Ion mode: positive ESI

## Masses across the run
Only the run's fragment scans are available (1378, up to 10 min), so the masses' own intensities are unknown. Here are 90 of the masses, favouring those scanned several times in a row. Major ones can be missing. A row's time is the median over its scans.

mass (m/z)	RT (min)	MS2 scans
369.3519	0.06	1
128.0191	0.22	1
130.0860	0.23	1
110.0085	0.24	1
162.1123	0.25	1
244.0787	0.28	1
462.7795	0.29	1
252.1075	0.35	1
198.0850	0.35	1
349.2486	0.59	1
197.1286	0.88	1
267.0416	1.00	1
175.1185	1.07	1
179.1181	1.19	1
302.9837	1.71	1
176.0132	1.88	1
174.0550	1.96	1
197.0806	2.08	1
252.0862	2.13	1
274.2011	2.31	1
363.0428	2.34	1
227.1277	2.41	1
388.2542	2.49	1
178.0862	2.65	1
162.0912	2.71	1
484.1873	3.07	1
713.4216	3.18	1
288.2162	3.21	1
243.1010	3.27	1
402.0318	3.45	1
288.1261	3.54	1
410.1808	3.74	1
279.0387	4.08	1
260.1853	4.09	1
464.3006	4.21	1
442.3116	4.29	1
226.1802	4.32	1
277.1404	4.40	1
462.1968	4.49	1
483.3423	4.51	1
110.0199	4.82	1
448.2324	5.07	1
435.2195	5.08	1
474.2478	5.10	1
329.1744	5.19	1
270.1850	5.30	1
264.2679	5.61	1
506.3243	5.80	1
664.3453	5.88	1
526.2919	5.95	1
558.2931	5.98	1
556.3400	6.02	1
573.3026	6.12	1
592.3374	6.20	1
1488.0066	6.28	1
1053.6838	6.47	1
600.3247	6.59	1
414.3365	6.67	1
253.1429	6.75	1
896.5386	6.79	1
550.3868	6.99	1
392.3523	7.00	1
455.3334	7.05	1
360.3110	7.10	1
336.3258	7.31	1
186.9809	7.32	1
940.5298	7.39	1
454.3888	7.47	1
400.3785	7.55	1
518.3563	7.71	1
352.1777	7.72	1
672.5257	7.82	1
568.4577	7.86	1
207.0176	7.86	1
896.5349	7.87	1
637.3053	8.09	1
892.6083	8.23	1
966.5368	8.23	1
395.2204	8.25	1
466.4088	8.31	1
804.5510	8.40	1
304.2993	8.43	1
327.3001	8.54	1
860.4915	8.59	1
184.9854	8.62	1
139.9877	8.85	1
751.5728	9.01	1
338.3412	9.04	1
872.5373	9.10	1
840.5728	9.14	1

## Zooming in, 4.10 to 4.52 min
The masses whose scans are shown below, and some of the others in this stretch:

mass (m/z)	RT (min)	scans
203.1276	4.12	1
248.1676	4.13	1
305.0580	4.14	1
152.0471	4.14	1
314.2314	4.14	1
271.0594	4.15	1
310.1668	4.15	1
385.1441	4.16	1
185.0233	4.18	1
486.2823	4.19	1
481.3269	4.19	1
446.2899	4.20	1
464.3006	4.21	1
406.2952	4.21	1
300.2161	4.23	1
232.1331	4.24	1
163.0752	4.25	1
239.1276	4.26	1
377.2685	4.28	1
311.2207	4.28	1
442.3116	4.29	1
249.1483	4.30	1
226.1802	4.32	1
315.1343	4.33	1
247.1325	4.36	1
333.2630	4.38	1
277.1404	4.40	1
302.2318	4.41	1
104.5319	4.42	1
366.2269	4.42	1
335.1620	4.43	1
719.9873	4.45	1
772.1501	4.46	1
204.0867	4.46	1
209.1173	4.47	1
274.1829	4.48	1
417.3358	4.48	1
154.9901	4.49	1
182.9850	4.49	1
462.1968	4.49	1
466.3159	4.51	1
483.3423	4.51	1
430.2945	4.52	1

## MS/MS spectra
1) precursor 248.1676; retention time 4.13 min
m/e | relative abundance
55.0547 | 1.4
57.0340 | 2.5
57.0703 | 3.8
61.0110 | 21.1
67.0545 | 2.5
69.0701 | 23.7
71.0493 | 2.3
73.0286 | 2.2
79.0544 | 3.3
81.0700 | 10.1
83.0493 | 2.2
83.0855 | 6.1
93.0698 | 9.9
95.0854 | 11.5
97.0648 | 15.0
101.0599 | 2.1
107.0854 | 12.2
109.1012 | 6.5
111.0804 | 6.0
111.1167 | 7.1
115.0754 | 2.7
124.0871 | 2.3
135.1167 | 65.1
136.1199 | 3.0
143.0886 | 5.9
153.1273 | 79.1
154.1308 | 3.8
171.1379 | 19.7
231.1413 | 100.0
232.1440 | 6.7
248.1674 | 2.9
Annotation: Composition C12H26NO2S+; not identified further.
Assigned peaks:
248.1674: precursor
231.1413: C12H23O2S+ (loss of NH3)
171.1379: C10H19O2+ (loss of C2H7NS)
153.1273: C10H17O+
143.0886: C8H15S+
135.1167: C10H15+
111.1167: C8H15+
111.0804: C7H11O+
109.1012: C8H13+
107.0854: C8H11+
97.0648: C6H9O+
95.0854: C7H11+
93.0698: C7H9+
83.0855: C6H11+
81.0700: C6H9+
69.0701: C5H9+
61.0110: C2H5S+

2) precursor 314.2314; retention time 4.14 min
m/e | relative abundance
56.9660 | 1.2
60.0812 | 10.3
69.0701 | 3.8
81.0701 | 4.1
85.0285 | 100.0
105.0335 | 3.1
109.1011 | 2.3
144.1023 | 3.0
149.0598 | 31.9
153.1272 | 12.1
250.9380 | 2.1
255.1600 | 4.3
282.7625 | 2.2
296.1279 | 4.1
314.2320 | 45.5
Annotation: acylcarnitine; CAR 10:1; C17H31NO4; [M+H]+.
Assigned peaks:
314.2320: precursor
255.1600: C14H23O4+ (loss of C3H9N)
153.1272: C10H17O+
149.0598: C9H9O2+
85.0285: C4H5O2+
81.0701: C6H9+
60.0812: C3H10N+

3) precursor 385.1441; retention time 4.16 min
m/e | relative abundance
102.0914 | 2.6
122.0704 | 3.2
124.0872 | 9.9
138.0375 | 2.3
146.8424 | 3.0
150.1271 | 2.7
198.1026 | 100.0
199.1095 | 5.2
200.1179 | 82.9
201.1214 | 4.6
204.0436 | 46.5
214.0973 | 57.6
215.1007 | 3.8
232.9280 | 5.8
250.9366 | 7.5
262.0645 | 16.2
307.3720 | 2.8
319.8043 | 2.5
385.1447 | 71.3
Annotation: Ion C18H21N6O2S+, likely [M+H]+ of C18H20N6O2S; structure open. Likely class: Benzene and substituted derivatives.
Candidates for C18H20N6O2S [M+H]+, with the chance of each:
Cc1cc(C)nc(Nc2ccc(S(=O)(=O)Nc3nc(C)cc(C)n3)cc2)n1 (in silico) (0.23)
other (0.77)
Assigned peaks:
385.1447: precursor
262.0645: C12H12N3O2S+
214.0973: C12H12N3O+
200.1179: C12H14N3+
124.0872: C6H10N3+

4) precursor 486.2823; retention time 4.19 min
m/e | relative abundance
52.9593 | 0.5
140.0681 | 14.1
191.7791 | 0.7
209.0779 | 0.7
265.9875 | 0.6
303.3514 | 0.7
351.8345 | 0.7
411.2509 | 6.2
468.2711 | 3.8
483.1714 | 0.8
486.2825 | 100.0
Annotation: Ion C26H41NNaO6+, likely [M+Na]+ of C26H41NO6; structure open.
Assigned peaks:
486.2825: precursor
468.2711: C26H39NNaO5+ (loss of H2O)
411.2509: C24H36NaO4+ (loss of C2H5NO2)
209.0779: C9H14NaO4+
140.0681: C5H11NNaO2+

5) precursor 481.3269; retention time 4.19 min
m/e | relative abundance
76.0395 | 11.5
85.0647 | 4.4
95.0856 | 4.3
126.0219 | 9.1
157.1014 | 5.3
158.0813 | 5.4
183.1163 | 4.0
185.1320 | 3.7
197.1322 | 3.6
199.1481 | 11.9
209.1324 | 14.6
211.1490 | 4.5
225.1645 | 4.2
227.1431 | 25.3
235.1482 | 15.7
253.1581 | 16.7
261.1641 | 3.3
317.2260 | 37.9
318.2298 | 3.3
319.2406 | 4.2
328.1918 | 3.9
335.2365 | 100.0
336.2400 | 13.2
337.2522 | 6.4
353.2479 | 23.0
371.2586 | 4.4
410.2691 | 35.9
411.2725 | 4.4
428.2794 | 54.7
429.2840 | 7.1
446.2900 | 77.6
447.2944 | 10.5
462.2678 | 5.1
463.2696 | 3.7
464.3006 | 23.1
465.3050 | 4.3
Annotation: Comes out with scan 4, and together they fit one molecule, C26H41NO6, as [M+Na]+ there and [M+NH4]+ here. Tentatively 7-oxo-glycodeoxycholate, CC(CCC(=O)NCC(=O)O)C1CCC2C3C(=O)CC4CC(O)CCC4(C)C3CC(O)C12C (C26H41NO6, [M+NH4]+). Likely class: Steroids and steroid derivatives.
Candidates for C26H41NO6 [M+NH4]+, with the chance of each:
7-oxo-glycodeoxycholate, CC(CCC(=O)NCC(=O)O)C1CCC2C3C(=O)CC4CC(O)CCC4(C)C3CC(O)C12C (0.60)
other (0.40)
Assigned peaks:
464.3006: C26H42NO6+ (loss of NH3)
446.2900: C26H40NO5+ (loss of H2O + NH3)
428.2794: C26H38NO4+ (loss of 2 H2O + NH3)
410.2691: C26H36NO3+
371.2586: C24H35O3+
353.2479: C24H33O2+
337.2522: C24H33O+
335.2365: C24H31O+
317.2260: C24H29+
253.1581: C18H21O+
235.1482: C18H19+
227.1431: C16H19O+
225.1645: C17H21+
211.1490: C16H19+
209.1324: C16H17+
199.1481: C15H19+
158.0813: C7H12NO3+
157.1014: C12H13+
95.0856: C7H11+
85.0647: C5H9O+
76.0395: C2H6NO2+

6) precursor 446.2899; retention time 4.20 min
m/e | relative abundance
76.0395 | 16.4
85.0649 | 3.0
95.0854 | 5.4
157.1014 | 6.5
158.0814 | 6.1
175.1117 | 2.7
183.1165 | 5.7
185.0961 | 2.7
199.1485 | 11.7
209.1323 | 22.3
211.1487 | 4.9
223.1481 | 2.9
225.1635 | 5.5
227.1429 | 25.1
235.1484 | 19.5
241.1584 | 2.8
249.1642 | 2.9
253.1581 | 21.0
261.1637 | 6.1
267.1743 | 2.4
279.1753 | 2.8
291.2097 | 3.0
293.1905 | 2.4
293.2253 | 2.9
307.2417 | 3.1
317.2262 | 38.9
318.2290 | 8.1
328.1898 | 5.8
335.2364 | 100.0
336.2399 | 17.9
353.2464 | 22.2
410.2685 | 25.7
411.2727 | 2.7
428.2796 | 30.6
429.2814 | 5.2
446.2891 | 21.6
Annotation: Comes out with scan 5, and the two masses fit one molecule, C26H41NO6, as [M+NH4]+ there and [M+H-H2O]+ here. The ion is then C26H40NO5+.
Assigned peaks:
446.2891: precursor
428.2796: C26H38NO4+ (loss of H2O)
410.2685: C26H36NO3+ (loss of 2 H2O)
353.2464: C24H33O2+ (loss of C2H7NO3)
335.2364: C24H31O+
328.1898: C20H26NO3+
317.2262: C24H29+
253.1581: C18H21O+
235.1484: C18H19+
227.1429: C16H19O+
225.1635: C17H21+
211.1487: C16H19+
209.1323: C16H17+
199.1485: C15H19+
183.1165: C14H15+
158.0814: C7H12NO3+
157.1014: C12H13+
95.0854: C7H11+
76.0395: C2H6NO2+

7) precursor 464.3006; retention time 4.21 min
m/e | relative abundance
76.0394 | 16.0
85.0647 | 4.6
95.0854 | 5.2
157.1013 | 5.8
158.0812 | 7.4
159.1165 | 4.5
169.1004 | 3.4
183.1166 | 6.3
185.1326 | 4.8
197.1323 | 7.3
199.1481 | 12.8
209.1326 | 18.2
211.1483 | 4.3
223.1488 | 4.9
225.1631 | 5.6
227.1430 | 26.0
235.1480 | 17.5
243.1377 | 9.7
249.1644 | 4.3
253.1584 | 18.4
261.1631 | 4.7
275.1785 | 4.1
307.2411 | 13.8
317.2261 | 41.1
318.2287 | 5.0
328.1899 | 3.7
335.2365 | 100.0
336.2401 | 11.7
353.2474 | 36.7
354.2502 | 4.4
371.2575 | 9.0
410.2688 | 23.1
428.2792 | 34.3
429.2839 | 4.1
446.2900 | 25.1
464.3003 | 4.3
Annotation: Comes out with scan 5, and together they fit one molecule, C26H41NO6, as [M+NH4]+ there and [M+H]+ here. That would make the ion C26H42NO6+.
Assigned peaks:
464.3003: precursor
446.2900: C26H40NO5+ (loss of H2O)
428.2792: C26H38NO4+ (loss of 2 H2O)
410.2688: C26H36NO3+ (loss of 3 H2O)
353.2474: C24H33O2+
335.2365: C24H31O+
317.2261: C24H29+
307.2411: C23H31+
253.1584: C18H21O+
235.1480: C18H19+
227.1430: C16H19O+
225.1631: C17H21+
223.1488: C17H19+
211.1483: C16H19+
209.1326: C16H17+
199.1481: C15H19+
197.1323: C15H17+
185.1326: C14H17+
183.1166: C14H15+
169.1004: C13H13+
159.1165: C12H15+
158.0812: C7H12NO3+
157.1013: C12H13+
76.0394: C2H6NO2+

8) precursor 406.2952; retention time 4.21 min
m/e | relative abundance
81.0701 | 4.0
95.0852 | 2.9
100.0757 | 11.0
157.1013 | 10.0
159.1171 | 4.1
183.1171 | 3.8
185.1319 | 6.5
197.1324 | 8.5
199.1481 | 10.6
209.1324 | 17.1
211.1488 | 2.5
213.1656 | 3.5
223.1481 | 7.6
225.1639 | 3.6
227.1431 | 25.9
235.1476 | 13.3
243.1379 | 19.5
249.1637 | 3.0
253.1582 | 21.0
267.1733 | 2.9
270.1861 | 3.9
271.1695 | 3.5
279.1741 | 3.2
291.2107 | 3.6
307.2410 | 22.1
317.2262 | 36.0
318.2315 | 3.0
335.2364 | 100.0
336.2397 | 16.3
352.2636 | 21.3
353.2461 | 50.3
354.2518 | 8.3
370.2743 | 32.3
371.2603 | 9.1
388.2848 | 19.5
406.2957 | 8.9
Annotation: Composition C24H40NO4+; not identified further. Likely class: Steroids and steroid derivatives.
Assigned peaks:
406.2957: precursor
388.2848: C24H38NO3+ (loss of H2O)
370.2743: C24H36NO2+ (loss of 2 H2O)
353.2461: C24H33O2+ (loss of 2 H2O + NH3)
352.2636: C24H34NO+ (loss of 3 H2O)
335.2364: C24H31O+
317.2262: C24H29+
307.2410: C23H31+
223.1481: C17H19+
209.1324: C16H17+
199.1481: C15H19+
197.1324: C15H17+
185.1319: C14H17+
159.1171: C12H15+
157.1013: C12H13+
100.0757: C5H10NO+

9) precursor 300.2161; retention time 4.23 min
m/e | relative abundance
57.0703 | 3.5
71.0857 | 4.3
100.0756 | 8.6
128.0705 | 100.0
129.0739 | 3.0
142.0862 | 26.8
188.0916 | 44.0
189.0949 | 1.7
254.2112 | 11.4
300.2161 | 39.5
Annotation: Ion C16H30NO4+, likely [M+H]+ of C16H29NO4; structure open.
Candidates for C16H29NO4 [M+H]+, with the chance of each:
4-(2-ethylhexoxy)-4-oxo-2-pyrrolidin-1-ylbutanoic acid, CCCCC(CC)COC(=O)CC(C(=O)O)N1CCCC1 (0.22)
CCCCC(CC)COC(=O)CCN1CCCC1C(=O)O (in silico) (0.08)
other (0.70)
Assigned peaks:
300.2161: precursor
254.2112: C15H28NO2+ (loss of CH2O2)
188.0916: C8H14NO4+
142.0862: C7H12NO2+
128.0705: C6H10NO2+
100.0756: C5H10NO+
71.0857: C5H11+

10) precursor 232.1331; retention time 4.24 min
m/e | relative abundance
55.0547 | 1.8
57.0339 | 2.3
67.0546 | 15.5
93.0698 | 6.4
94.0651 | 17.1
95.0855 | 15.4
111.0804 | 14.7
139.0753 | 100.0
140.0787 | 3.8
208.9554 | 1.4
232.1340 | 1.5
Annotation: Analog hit: Methfuroxam | Cc1oc(C)c(C(=O)Nc2ccccc2)c1C | [M+H]+ | delta +2.0157 | +H2. That gives C14H17NO2 ([M+H]+). Reads as two more hydrogens (a reduced form). The formula is firmer than the structure.
Assigned peaks:
232.1340: precursor
139.0753: C8H11O2+ (loss of C6H7N)
111.0804: C7H11O+
95.0855: C7H11+
94.0651: C6H8N+
93.0698: C7H9+
67.0546: C5H7+
57.0339: C3H5O+
55.0547: C4H7+

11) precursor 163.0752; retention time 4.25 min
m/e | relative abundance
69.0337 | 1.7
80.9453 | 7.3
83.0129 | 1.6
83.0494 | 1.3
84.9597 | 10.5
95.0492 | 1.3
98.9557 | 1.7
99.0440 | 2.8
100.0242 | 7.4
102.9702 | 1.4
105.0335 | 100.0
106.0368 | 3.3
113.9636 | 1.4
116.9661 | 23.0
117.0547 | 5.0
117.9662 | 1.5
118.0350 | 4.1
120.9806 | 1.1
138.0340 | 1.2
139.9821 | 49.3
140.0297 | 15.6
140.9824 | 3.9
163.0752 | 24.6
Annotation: Composition C10H11O2+; not identified further. Possibly formed in the source.
Assigned peaks:
163.0752: precursor
105.0335: C7H5O+ (loss of C3H6O)

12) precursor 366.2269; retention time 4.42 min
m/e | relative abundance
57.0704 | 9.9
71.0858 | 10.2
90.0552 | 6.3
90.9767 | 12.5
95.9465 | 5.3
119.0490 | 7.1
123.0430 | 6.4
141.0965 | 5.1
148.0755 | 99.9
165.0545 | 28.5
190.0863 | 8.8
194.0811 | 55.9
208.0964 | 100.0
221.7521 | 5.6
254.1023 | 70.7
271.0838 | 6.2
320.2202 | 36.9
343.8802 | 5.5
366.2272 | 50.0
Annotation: Ion C20H32NO5+, likely [M+H]+ of C20H31NO5; structure open. Likely class: Carboxylic acids and derivatives.
Assigned peaks:
366.2272: precursor
254.1023: C12H16NO5+
208.0964: C11H14NO3+
194.0811: C10H12NO3+
190.0863: C11H12NO2+
165.0545: C9H9O3+
148.0755: C9H10NO+
119.0490: C8H7O+
90.0552: C3H8NO2+
71.0858: C5H11+
57.0704: C4H9+

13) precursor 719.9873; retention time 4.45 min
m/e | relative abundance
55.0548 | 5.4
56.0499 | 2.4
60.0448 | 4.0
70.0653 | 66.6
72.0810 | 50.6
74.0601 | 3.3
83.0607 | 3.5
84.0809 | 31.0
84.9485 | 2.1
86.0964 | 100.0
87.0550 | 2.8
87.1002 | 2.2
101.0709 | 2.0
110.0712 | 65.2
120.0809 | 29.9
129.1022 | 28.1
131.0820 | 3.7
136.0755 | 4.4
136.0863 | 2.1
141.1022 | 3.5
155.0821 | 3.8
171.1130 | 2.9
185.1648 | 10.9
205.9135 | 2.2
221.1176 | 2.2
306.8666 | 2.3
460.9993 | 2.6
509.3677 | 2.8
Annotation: Low-mass fragments fit 129.1022 C6H13N2O+, 120.0809 C8H10N+, 110.0712 C5H8N3+, 86.0964 C5H12N+, 84.0809 C5H10N+, 72.0810 C4H10N+, 70.0653 C4H8N+, 55.0548 C4H7+. Formula: undetermined. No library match.

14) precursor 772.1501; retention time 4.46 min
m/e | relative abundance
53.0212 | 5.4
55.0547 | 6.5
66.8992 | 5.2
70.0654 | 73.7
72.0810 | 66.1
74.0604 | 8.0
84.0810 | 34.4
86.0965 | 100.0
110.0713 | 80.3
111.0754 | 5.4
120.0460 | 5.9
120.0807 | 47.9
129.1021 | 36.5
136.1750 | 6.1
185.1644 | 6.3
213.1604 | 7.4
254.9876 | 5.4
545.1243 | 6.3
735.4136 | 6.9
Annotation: Low-mass fragments fit 129.1021 C6H13N2O+, 120.0807 C8H10N+, 110.0713 C5H8N3+, 86.0965 C5H12N+, 84.0810 C5H10N+, 74.0604 C3H8NO+, 72.0810 C4H10N+, 70.0654 C4H8N+, 55.0547 C4H7+. Formula: undetermined. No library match.

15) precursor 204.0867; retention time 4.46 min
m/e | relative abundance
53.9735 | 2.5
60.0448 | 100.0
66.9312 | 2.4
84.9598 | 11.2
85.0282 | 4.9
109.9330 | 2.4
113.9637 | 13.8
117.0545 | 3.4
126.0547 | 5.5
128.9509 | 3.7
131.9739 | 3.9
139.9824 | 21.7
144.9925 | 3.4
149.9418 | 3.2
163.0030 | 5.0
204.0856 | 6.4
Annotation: Best ion formula, uncertain: C8H14NO5+. This spectrum alone may not be enough to confirm it.
Assigned peaks:
204.0856: precursor
126.0547: C6H8NO2+ (loss of C2H6O3)
85.0282: C4H5O2+
60.0448: C2H6NO+

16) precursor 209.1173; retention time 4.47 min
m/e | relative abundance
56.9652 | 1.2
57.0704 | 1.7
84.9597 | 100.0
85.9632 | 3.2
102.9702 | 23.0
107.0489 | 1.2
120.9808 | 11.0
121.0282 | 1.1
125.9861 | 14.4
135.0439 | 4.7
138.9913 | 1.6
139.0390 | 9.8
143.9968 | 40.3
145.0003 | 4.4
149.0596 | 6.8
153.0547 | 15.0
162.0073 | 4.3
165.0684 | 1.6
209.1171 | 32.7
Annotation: Best ion formula, uncertain: C12H17O3+. Another ion of the same compound would help confirm this. Some main peaks are unassigned, so the spectrum may be mixed.

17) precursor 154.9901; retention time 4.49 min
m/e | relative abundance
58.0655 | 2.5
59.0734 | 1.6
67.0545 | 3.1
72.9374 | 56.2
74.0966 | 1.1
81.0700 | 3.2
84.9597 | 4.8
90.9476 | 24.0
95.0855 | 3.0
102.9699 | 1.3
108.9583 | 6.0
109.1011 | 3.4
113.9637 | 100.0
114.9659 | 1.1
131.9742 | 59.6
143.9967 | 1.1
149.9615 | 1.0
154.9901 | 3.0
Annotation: Likely inorganic or metal-containing ion.

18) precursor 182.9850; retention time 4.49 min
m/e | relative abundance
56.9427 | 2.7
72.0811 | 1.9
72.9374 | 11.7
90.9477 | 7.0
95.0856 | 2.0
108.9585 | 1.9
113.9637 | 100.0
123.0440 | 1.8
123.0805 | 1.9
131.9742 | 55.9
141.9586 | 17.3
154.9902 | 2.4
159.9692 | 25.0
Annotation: Likely inorganic or metal-containing ion.

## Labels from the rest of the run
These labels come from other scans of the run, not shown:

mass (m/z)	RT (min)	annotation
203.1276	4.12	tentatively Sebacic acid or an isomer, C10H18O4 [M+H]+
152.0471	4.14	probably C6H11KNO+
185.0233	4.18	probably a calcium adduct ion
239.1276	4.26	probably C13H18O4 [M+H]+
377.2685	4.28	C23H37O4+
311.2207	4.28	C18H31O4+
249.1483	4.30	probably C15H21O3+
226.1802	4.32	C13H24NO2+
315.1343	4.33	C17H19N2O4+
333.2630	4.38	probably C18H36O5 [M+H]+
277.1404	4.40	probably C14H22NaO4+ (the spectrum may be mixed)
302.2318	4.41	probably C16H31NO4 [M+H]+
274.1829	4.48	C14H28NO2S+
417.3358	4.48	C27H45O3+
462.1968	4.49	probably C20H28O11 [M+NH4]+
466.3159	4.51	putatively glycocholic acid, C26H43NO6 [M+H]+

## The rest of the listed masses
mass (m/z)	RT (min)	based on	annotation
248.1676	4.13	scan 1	C12H26NO2S+
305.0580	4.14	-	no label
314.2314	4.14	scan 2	CAR 10:1, C17H31NO4 [M+H]+
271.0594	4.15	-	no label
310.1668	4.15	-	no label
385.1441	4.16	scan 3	probably C18H20N6O2S [M+H]+
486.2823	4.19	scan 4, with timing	probably [M+Na]+ of the molecule that gives 481.3269 (tentatively 7-oxo-glycodeoxycholate)
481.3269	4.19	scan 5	tentatively 7-oxo-glycodeoxycholate, C26H41NO6 [M+NH4]+
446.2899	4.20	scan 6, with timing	probably [M+H-H2O]+ of the molecule that gives 481.3269 (tentatively 7-oxo-glycodeoxycholate)
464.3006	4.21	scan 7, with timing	probably [M+H]+ of the molecule that gives 481.3269 (tentatively 7-oxo-glycodeoxycholate)
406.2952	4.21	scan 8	C24H40NO4+
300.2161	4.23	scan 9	probably C16H29NO4 [M+H]+
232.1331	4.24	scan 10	probably C14H17NO2 [M+H]+
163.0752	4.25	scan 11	C10H11O2+
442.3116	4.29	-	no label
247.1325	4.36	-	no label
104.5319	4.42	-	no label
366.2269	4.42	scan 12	probably C20H31NO5 [M+H]+
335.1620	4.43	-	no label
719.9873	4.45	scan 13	no label
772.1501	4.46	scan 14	no label
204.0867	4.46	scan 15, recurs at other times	tentatively C8H14NO5+ (perhaps background, or a peak's tail)
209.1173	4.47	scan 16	tentatively C12H17O3+ (the spectrum may be mixed)
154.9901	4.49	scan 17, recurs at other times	probably an inorganic or metal-containing ion (perhaps background, or a peak's tail)
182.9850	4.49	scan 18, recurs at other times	probably an inorganic or metal-containing ion (perhaps background, or a peak's tail)
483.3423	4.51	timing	probably [M+NH4]+ of the molecule that gives 466.3159 (putatively glycocholic acid)
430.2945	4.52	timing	probably [M+H-2H2O]+ of the molecule that gives 466.3159 (putatively glycocholic acid)

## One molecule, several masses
- At 4.19 min, 4 masses probably come from one molecule, tentatively 7-oxo-glycodeoxycholate (C26H41NO6): 481.3269 [M+NH4]+, 464.3006 [M+H]+, 486.2823 [M+Na]+ and 446.2899 [M+H-H2O]+.
- At 4.51 min, 3 masses probably come from one molecule, putatively glycocholic acid (C26H43NO6): 466.3159 [M+H]+, 483.3423 [M+NH4]+ and 430.2945 [M+H-2H2O]+.